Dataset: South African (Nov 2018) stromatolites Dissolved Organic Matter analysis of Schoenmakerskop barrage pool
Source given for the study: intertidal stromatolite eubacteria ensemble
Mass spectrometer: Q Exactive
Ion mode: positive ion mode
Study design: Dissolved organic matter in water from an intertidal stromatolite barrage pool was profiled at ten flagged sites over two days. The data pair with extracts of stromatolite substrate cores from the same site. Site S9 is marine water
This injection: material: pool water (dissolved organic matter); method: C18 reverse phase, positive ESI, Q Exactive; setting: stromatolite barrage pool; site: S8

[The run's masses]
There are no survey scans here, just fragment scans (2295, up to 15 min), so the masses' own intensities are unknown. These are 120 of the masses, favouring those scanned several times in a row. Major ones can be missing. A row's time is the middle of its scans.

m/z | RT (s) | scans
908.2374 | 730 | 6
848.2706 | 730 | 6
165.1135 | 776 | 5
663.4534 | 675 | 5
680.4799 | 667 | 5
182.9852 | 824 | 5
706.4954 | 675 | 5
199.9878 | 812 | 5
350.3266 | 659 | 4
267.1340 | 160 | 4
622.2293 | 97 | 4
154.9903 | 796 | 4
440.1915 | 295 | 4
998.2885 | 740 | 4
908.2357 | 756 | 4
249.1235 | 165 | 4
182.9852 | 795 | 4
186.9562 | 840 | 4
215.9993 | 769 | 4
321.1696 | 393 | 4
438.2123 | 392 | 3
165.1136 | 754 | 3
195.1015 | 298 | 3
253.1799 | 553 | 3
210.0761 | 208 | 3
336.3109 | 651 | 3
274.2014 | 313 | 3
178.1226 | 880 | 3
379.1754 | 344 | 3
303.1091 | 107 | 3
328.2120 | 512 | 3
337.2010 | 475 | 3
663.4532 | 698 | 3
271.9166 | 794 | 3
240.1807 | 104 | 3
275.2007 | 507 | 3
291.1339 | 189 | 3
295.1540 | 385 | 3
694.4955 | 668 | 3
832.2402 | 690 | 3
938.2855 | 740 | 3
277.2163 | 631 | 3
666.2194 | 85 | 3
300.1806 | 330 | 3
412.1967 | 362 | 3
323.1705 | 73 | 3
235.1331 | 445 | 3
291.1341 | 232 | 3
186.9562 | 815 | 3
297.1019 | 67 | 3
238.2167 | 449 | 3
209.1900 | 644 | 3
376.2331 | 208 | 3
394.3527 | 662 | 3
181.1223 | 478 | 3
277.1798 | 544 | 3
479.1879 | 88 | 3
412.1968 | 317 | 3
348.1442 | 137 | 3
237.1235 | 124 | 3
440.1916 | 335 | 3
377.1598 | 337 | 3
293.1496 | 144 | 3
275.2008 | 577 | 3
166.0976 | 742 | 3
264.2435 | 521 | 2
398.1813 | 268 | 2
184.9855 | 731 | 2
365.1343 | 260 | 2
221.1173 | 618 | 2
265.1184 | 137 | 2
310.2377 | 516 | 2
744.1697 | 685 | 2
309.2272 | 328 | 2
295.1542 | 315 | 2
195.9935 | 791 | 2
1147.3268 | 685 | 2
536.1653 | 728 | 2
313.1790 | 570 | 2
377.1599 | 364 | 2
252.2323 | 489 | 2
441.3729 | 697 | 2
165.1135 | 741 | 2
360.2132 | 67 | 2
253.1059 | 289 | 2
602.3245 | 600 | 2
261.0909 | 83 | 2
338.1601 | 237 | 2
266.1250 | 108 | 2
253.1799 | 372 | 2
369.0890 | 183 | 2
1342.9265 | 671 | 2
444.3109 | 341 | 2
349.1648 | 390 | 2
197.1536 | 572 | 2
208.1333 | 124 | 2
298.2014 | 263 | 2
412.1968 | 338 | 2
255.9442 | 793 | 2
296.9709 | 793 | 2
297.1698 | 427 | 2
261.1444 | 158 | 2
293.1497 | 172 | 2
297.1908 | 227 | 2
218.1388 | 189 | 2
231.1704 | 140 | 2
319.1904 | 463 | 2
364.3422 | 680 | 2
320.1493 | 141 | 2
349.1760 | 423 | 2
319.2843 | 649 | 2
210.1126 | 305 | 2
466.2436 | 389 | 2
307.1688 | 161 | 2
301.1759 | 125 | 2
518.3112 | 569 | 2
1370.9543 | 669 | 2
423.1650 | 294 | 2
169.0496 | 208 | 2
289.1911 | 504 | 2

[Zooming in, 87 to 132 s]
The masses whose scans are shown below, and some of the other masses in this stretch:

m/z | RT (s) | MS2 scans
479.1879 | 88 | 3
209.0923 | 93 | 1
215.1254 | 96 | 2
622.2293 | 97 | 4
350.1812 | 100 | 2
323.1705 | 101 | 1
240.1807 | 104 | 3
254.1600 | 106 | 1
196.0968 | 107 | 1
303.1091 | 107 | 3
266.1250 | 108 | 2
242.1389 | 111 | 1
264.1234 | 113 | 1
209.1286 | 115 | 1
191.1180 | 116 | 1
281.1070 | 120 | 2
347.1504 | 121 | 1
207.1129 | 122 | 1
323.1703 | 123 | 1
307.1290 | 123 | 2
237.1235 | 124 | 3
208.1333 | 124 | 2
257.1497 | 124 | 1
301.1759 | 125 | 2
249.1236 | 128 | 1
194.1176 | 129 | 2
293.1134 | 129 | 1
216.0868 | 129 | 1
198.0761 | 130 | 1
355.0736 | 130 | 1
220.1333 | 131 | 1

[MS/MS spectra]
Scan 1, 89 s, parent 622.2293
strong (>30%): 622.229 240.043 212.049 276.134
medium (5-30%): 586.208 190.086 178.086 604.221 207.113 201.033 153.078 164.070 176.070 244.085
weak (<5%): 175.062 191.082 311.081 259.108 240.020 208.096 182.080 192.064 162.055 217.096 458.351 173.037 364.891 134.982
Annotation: Precursor ion composition C29H35F3N5O5S+; no structure assigned.
Annotated peaks:
- 622.229 C29H35F3N5O5S+ precursor
- 604.221 C29H33F3N5O4S+ (H2O lost)
- 586.208 C29H31F3N5O3S+ (2 H2O lost)
- 217.096 C12H13N2O2+
- 178.086 C10H12NO2+
- 176.070 C10H10NO2+
- 164.070 C9H10NO2+
- 162.055 C9H8NO2+
- 134.982 C3HF2N2S+

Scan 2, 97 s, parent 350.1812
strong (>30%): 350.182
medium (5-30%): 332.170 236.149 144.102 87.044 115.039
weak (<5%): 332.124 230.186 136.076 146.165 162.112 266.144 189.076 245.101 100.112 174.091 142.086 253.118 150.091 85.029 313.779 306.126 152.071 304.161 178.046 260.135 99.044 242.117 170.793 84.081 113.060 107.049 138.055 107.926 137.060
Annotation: Tentative composition C15H28NO8+. (p = 0.90).
Annotated peaks:
- 350.182 C15H28NO8+ precursor
- 332.170 C15H26NO7+ (H2O lost)
- 245.101 C11H17O6+
- 236.149 C10H22NO5+
- 189.076 C8H13O5+
- 174.091 C11H12NO+
- 162.112 C7H16NO3+
- 144.102 C7H14NO2+
- 142.086 C7H12NO2+
- 136.076 C8H10NO+
- 115.039 C5H7O3+
- 100.112 C6H14N+
- 87.044 C4H7O2+

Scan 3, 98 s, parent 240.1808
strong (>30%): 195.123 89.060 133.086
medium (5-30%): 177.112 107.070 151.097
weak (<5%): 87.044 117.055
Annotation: Ion C10H26NO5+, likely [M+NH4]+ of C10H22O5; structure open. (p = 0.94). Class: Organooxygen compounds.
Possible structures for C10H22O5 [M+NH4]+ (probability):
- 3,6,9,12-Tetraoxatetradecan-1-ol, CCOCCOCCOCCOCCO: 43%
- something else: 57%
Annotated peaks:
- 195.123 C8H19O5+ (C2H7N lost)
- 177.112 C8H17O4+
- 151.097 C6H15O4+ (C4H11NO lost)
- 107.070 C4H11O3+
- 89.060 C4H9O2+

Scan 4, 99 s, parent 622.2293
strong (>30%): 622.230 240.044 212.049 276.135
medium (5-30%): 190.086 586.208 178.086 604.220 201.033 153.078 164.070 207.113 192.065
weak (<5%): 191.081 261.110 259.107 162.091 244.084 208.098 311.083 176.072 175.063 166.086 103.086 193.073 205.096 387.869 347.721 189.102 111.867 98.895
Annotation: Best formula C30H35F3N3O6P as [M+H]+; not identified further.
Annotated peaks:
- 622.230 C30H36F3N3O6P+ precursor
- 604.220 C30H34F3N3O5P+ (H2O lost)
- 586.208 C30H32F3N3O4P+ (2 H2O lost)
- 261.110 C13H16F3O2+
- 244.084 C9H15N3O3P+
- 193.073 C6H14N2O3P+
- 192.065 C10H10NO3+
- 190.086 C11H12NO2+
- 178.086 C10H12NO2+
- 176.072 C7H11FNO3+
- 166.086 C9H12NO2+
- 164.070 C9H10NO2+
- 162.091 C10H12NO+
- 103.086 C4H11N2O+

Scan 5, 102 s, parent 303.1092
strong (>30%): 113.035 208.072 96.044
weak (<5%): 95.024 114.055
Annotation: Formula C14H14N4O4 ([M+H]+), rings plus double bonds: 10. No structure assigned.
Annotated peaks:
- 208.072 C9H10N3O3+ (C5H5NO lost)
- 113.035 C4H5N2O2+
- 96.044 C5H6NO+
- 95.024 C4H3N2O+

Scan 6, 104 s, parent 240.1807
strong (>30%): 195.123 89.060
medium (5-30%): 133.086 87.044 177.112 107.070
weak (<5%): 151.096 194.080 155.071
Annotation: Ion C10H26NO5+, likely [M+NH4]+ of C10H22O5; structure open. (p = 0.94). Class: Organooxygen compounds.
Possible structures for C10H22O5 [M+NH4]+ (probability):
- 3,6,9,12-Tetraoxatetradecan-1-ol, CCOCCOCCOCCOCCO: 43%
- something else: 57%
Annotated peaks:
- 195.123 C8H19O5+ (C2H7N lost)
- 177.112 C8H17O4+
- 151.096 C6H15O4+ (C4H11NO lost)
- 107.070 C4H11O3+
- 89.060 C4H9O2+
- 87.044 C4H7O2+

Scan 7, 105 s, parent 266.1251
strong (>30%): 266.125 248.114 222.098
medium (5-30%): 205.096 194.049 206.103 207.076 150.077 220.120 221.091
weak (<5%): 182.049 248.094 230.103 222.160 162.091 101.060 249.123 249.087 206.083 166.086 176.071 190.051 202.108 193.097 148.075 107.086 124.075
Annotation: Ion C11H16N5O3+, likely [M+H]+ of C11H15N5O3; structure open. (p = 0.87).
Possible structures for C11H15N5O3 [M+H]+ (probability):
- CC(O)C(O)c1cnc2[nH]c(N(C)C)nc(=O)c2n1 (in silico): 16%
- something else: 84%
Annotated peaks:
- 266.125 C11H16N5O3+ precursor
- 248.114 C11H14N5O2+ (H2O lost)
- 230.103 C11H12N5O+ (2 H2O lost)
- 222.098 C9H12N5O2+ (C2H4O lost)
- 220.120 C10H14N5O+ (CH2O2 lost)
- 207.076 C10H11N2O3+ (CH5N3 lost)
- 206.103 C9H12N5O+ (C2H4O2 lost)
- 205.096 C9H11N5O+•
- 150.077 C6H8N5+

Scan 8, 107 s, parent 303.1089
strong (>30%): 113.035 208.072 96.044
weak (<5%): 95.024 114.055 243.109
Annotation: C14H15N4O4+ fits the precursor's mass; [M+H]+ of C14H14N4O4. Structure not assigned.
Annotated peaks:
- 208.072 C9H10N3O3+ (C5H5NO lost)
- 113.035 C4H5N2O2+
- 96.044 C5H6NO+
- 95.024 C4H3N2O+

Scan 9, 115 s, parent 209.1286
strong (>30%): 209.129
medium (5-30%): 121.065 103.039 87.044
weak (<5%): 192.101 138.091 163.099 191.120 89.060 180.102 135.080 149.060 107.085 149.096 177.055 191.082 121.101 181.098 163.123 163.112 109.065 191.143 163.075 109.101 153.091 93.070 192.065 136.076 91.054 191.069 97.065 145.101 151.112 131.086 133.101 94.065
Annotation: Ion formula C11H17N2O2+; adduct and structure open. (p = 1.00).
Annotated peaks:
- 209.129 C11H17N2O2+ precursor
- 192.101 C11H14NO2+ (NH3 lost)
- 181.098 C9H13N2O2+ (C2H4 lost)
- 180.102 C10H14NO2+ (CH3N lost)
- 163.123 C10H15N2+ (CH2O2 lost)
- 163.099 C10H13NO+•
- 163.075 C10H11O2+ (CH6N2 lost)
- 153.091 C9H13O2+ (C2H4N2 lost)
- 151.112 C10H15O+ (CH2N2O lost)
- 149.096 C10H13O+ (CH4N2O lost)
- 149.060 C9H9O2+ (C2H8N2 lost)
- 138.091 C8H12NO+ (C3H5NO lost)
- 136.076 C8H10NO+ (C3H7NO lost)
- 131.086 C10H11+ (CH6N2O2 lost)
- 121.065 C8H9O+ (C3H8N2O lost)
- 109.101 C8H13+
- 109.065 C7H9O+
- 107.085 C8H11+
- 97.065 C6H9O+
- 94.065 C6H8N+
- 93.070 C7H9+
- 91.054 C7H7+
- 87.044 C4H7O2+

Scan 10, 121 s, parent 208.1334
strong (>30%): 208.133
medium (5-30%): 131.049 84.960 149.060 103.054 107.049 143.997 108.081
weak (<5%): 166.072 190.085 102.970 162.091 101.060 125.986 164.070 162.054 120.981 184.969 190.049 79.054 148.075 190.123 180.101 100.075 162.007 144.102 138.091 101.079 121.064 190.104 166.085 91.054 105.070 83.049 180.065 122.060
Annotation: Ion formula C12H18NO2+; adduct and structure open. (p = 1.00).
Annotated peaks:
- 208.133 C12H18NO2+ precursor
- 190.123 C12H16NO+ (H2O lost)
- 180.101 C10H14NO2+ (C2H4 lost)
- 164.070 C9H10NO2+ (C3H8 lost)
- 162.091 C10H12NO+ (C2H6O lost)
- 149.060 C9H9O2+ (C3H9N lost)
- 148.075 C9H10NO+ (C3H8O lost)
- 144.102 C7H14NO2+ (C5H4 lost)
- 131.049 C9H7O+
- 108.081 C7H10N+
- 107.049 C7H7O+
- 103.054 C8H7+
- 101.060 C5H9O2+
- 100.075 C5H10NO+
- 79.054 C6H7+

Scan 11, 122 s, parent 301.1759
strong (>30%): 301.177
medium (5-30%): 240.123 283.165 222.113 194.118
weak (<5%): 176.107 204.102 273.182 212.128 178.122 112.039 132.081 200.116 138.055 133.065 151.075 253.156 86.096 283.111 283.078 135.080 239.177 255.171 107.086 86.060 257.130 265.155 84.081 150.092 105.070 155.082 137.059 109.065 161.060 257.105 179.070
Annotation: Ion formula C14H25N2O5+; adduct and structure open. (p = 0.94).
Annotated peaks:
- 301.177 C14H25N2O5+ precursor
- 283.165 C14H23N2O4+ (H2O lost)
- 265.155 C14H21N2O3+ (2 H2O lost)
- 255.171 C13H23N2O3+ (CH2O2 lost)
- 240.123 C12H18NO4+ (C2H7NO lost)
- 222.113 C12H16NO3+
- 212.128 C11H18NO3+ (C3H7NO2 lost)
- 204.102 C12H14NO2+
- 194.118 C11H16NO2+
- 178.122 C11H16NO+
- 176.107 C11H14NO+
- 151.075 C9H11O2+
- 150.092 C9H12NO+
- 138.055 C7H8NO2+
- 133.065 C9H9O+
- 132.081 C9H10N+
- 112.039 C5H6NO2+
- 107.086 C8H11+
- 105.070 C8H9+
- 86.096 C5H12N+
- 86.060 C4H8NO+
- 84.081 C5H10N+

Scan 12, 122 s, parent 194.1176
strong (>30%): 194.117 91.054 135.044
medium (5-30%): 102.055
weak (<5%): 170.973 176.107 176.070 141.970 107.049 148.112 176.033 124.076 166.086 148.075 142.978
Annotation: Ion formula C11H16NO2+; adduct and structure open. (p = 0.99).
Annotated peaks:
- 194.117 C11H16NO2+ precursor
- 176.107 C11H14NO+ (H2O lost)
- 135.044 C8H7O2+ (C3H9N lost)
- 102.055 C4H8NO2+ (C7H8 lost)
- 91.054 C7H7+

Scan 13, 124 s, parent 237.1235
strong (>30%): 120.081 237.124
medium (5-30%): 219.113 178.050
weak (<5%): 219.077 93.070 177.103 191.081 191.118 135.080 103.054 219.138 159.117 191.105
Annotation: Ion C12H17N2O3+, likely [M+H]+ of C12H16N2O3; structure open. (p = 0.88).
Annotated peaks:
- 237.124 C12H17N2O3+ precursor
- 219.113 C12H15N2O2+ (H2O lost)
- 178.050 C9H8NO3+ (C3H9N lost)
- 120.081 C8H10N+

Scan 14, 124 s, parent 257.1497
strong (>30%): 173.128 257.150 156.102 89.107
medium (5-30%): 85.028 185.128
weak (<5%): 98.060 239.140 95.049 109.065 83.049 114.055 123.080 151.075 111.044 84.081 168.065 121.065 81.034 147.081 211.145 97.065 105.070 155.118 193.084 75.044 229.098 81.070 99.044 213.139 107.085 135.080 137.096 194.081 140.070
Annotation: Ion C12H21N2O4+, likely [M+H]+ of C12H20N2O4; structure open. (p = 0.81).
Possible structures for C12H20N2O4 [M+H]+ (probability):
- 3-oxo-N-[4-(3-oxobutanoylamino)butyl]butanamide, CC(=O)CC(=O)NCCCCNC(=O)CC(C)=O: 27%
- something else: 73%
Annotated peaks:
- 257.150 C12H21N2O4+ precursor
- 185.128 C9H17N2O2+ (C3H4O2 lost)
- 173.128 C8H17N2O2+ (C4H4O2 lost)
- 156.102 C8H14NO2+
- 98.060 C5H8NO+
- 95.049 C6H7O+
- 89.107 C4H13N2+
- 85.028 C4H5O2+

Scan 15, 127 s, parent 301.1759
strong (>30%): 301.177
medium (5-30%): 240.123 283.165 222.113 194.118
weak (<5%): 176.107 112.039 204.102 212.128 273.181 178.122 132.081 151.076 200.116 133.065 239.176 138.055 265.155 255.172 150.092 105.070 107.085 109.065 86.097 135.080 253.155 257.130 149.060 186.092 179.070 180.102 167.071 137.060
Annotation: Ion formula C14H25N2O5+; adduct and structure open. (p = 0.94).
Annotated peaks:
- 301.177 C14H25N2O5+ precursor
- 283.165 C14H23N2O4+ (H2O lost)
- 273.181 C13H25N2O4+ (CO lost)
- 265.155 C14H21N2O3+ (2 H2O lost)
- 253.155 C13H21N2O3+ (CH4O2 lost)
- 240.123 C12H18NO4+ (C2H7NO lost)
- 239.176 C13H23N2O2+ (CH2O3 lost)
- 222.113 C12H16NO3+
- 212.128 C11H18NO3+ (C3H7NO2 lost)
- 204.102 C12H14NO2+
- 194.118 C11H16NO2+
- 178.122 C11H16NO+
- 176.107 C11H14NO+
- 151.076 C9H11O2+
- 150.092 C9H12NO+
- 138.055 C7H8NO2+
- 133.065 C9H9O+
- 132.081 C9H10N+
- 112.039 C5H6NO2+
- 109.065 C7H9O+
- 107.085 C8H11+
- 105.070 C8H9+
- 86.097 C5H12N+

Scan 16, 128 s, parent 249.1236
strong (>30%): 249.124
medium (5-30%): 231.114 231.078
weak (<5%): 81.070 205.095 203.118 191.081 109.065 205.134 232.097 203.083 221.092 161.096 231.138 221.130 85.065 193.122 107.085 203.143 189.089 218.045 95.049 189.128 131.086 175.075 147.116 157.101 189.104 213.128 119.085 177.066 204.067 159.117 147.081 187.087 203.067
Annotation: Ion formula C13H17N2O3+; adduct and structure open. (p = 0.91).
Annotated peaks:
- 249.124 C13H17N2O3+ precursor
- 232.097 C13H14NO3+ (NH3 lost)
- 231.114 C13H15N2O2+ (H2O lost)
- 221.092 C11H13N2O3+ (C2H4 lost)
- 205.134 C12H17N2O+ (CO2 lost)
- 203.118 C12H15N2O+ (CH2O2 lost)
- 193.122 C12H17O2+ (CN2O lost)
- 191.081 C10H11N2O2+ (C3H6O lost)
- 187.087 C11H11N2O+ (C2H6O2 lost)
- 177.066 C9H9N2O2+ (C4H8O lost)
- 175.075 C11H11O2+ (C2H6N2O lost)
- 161.096 C11H13O+ (C2H4N2O2 lost)
- 159.117 C12H15+ (CH2N2O3 lost)
- 157.101 C12H13+ (CH4N2O3 lost)
- 147.116 C11H15+
- 147.081 C10H11O+
- 131.086 C10H11+
- 119.085 C9H11+
- 109.065 C7H9O+
- 107.085 C8H11+
- 95.049 C6H7O+
- 85.065 C5H9O+
- 81.070 C6H9+

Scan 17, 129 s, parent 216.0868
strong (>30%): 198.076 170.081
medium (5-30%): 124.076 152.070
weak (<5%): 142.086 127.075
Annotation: [M+H]+ of C9H13NO5; best candidate, uncertain: Succinyl-L-proline, O=C(O)CCC(=O)N1CCCC1C(=O)O. (p = 0.57).
Possible structures for C9H13NO5 [M+H]+ (probability):
- Succinyl-L-proline, O=C(O)CCC(=O)N1CCCC1C(=O)O: 57%
- something else: 43%
Annotated peaks:
- 198.076 C9H12NO4+ (H2O lost)
- 170.081 C8H12NO3+ (CH2O2 lost)
- 152.070 C8H10NO2+ (CH2O2 + H2O lost)
- 124.076 C7H10NO+ (C2H4O4 lost)

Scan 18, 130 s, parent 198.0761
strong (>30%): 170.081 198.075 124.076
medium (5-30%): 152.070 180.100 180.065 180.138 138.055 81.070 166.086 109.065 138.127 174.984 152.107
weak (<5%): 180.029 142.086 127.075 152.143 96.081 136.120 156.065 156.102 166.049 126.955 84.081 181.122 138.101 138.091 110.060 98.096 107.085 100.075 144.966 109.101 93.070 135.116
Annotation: Comes out with scan 17, and the two masses fit one molecule, C9H13NO5, as [M+H]+ there and [M+H-H2O]+ here. That would make the ion C9H12NO4+.
Annotated peaks:
- 198.075 C9H12NO4+ precursor
- 180.065 C9H10NO3+ (H2O lost)
- 170.081 C8H12NO3+ (CO lost)
- 152.070 C8H10NO2+ (CH2O2 lost)
- 142.086 C7H12NO2+ (C2O2 lost)
- 138.055 C7H8NO2+ (C2H4O2 lost)
- 127.075 C7H11O2+ (C2HNO2 lost)
- 124.076 C7H10NO+ (C2H2O3 lost)
- 109.065 C7H9O+ (C2H3NO3 lost)
- 96.081 C6H10N+
- 81.070 C6H9+

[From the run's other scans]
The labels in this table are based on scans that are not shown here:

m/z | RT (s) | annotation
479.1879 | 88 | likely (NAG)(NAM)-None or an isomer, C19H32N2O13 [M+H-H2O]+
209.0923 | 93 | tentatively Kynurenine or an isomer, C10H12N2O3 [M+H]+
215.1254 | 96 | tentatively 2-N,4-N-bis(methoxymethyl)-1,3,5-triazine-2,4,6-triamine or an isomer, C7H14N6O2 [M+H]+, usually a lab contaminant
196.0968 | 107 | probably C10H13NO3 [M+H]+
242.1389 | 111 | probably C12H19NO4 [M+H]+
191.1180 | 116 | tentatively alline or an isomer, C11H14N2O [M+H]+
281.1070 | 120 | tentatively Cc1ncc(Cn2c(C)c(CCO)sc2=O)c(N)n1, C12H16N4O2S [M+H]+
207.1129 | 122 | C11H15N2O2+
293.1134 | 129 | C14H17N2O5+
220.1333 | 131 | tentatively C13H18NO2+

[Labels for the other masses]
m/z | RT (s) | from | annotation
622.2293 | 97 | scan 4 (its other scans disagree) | probably C30H35F3N3O6P [M+H]+
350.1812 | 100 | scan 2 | tentatively C15H28NO8+
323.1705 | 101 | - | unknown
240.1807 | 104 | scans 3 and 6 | probably C10H22O5 [M+NH4]+
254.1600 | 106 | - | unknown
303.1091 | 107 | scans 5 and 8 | probably C14H14N4O4 [M+H]+
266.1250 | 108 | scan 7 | probably C11H15N5O3 [M+H]+
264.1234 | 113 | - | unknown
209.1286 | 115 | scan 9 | C11H17N2O2+
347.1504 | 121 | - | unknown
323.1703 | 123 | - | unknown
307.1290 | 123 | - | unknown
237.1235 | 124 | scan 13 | probably C12H16N2O3 [M+H]+
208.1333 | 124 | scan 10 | C12H18NO2+
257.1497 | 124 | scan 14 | probably C12H20N2O4 [M+H]+
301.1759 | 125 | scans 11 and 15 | C14H25N2O5+
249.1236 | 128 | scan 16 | C13H17N2O3+
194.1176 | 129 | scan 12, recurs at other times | C11H16NO2+ (perhaps background, or a peak's tail)
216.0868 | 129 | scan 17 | tentatively Succinyl-L-proline, C9H13NO5 [M+H]+
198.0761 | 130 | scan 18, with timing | probably [M+H-H2O]+ of the molecule that gives 216.0868 (tentatively Succinyl-L-proline)
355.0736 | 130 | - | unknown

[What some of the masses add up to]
- At 129 s, 2 masses probably come from one molecule, tentatively Succinyl-L-proline (C9H13NO5): 216.0868 [M+H]+ and 198.0761 [M+H-H2O]+.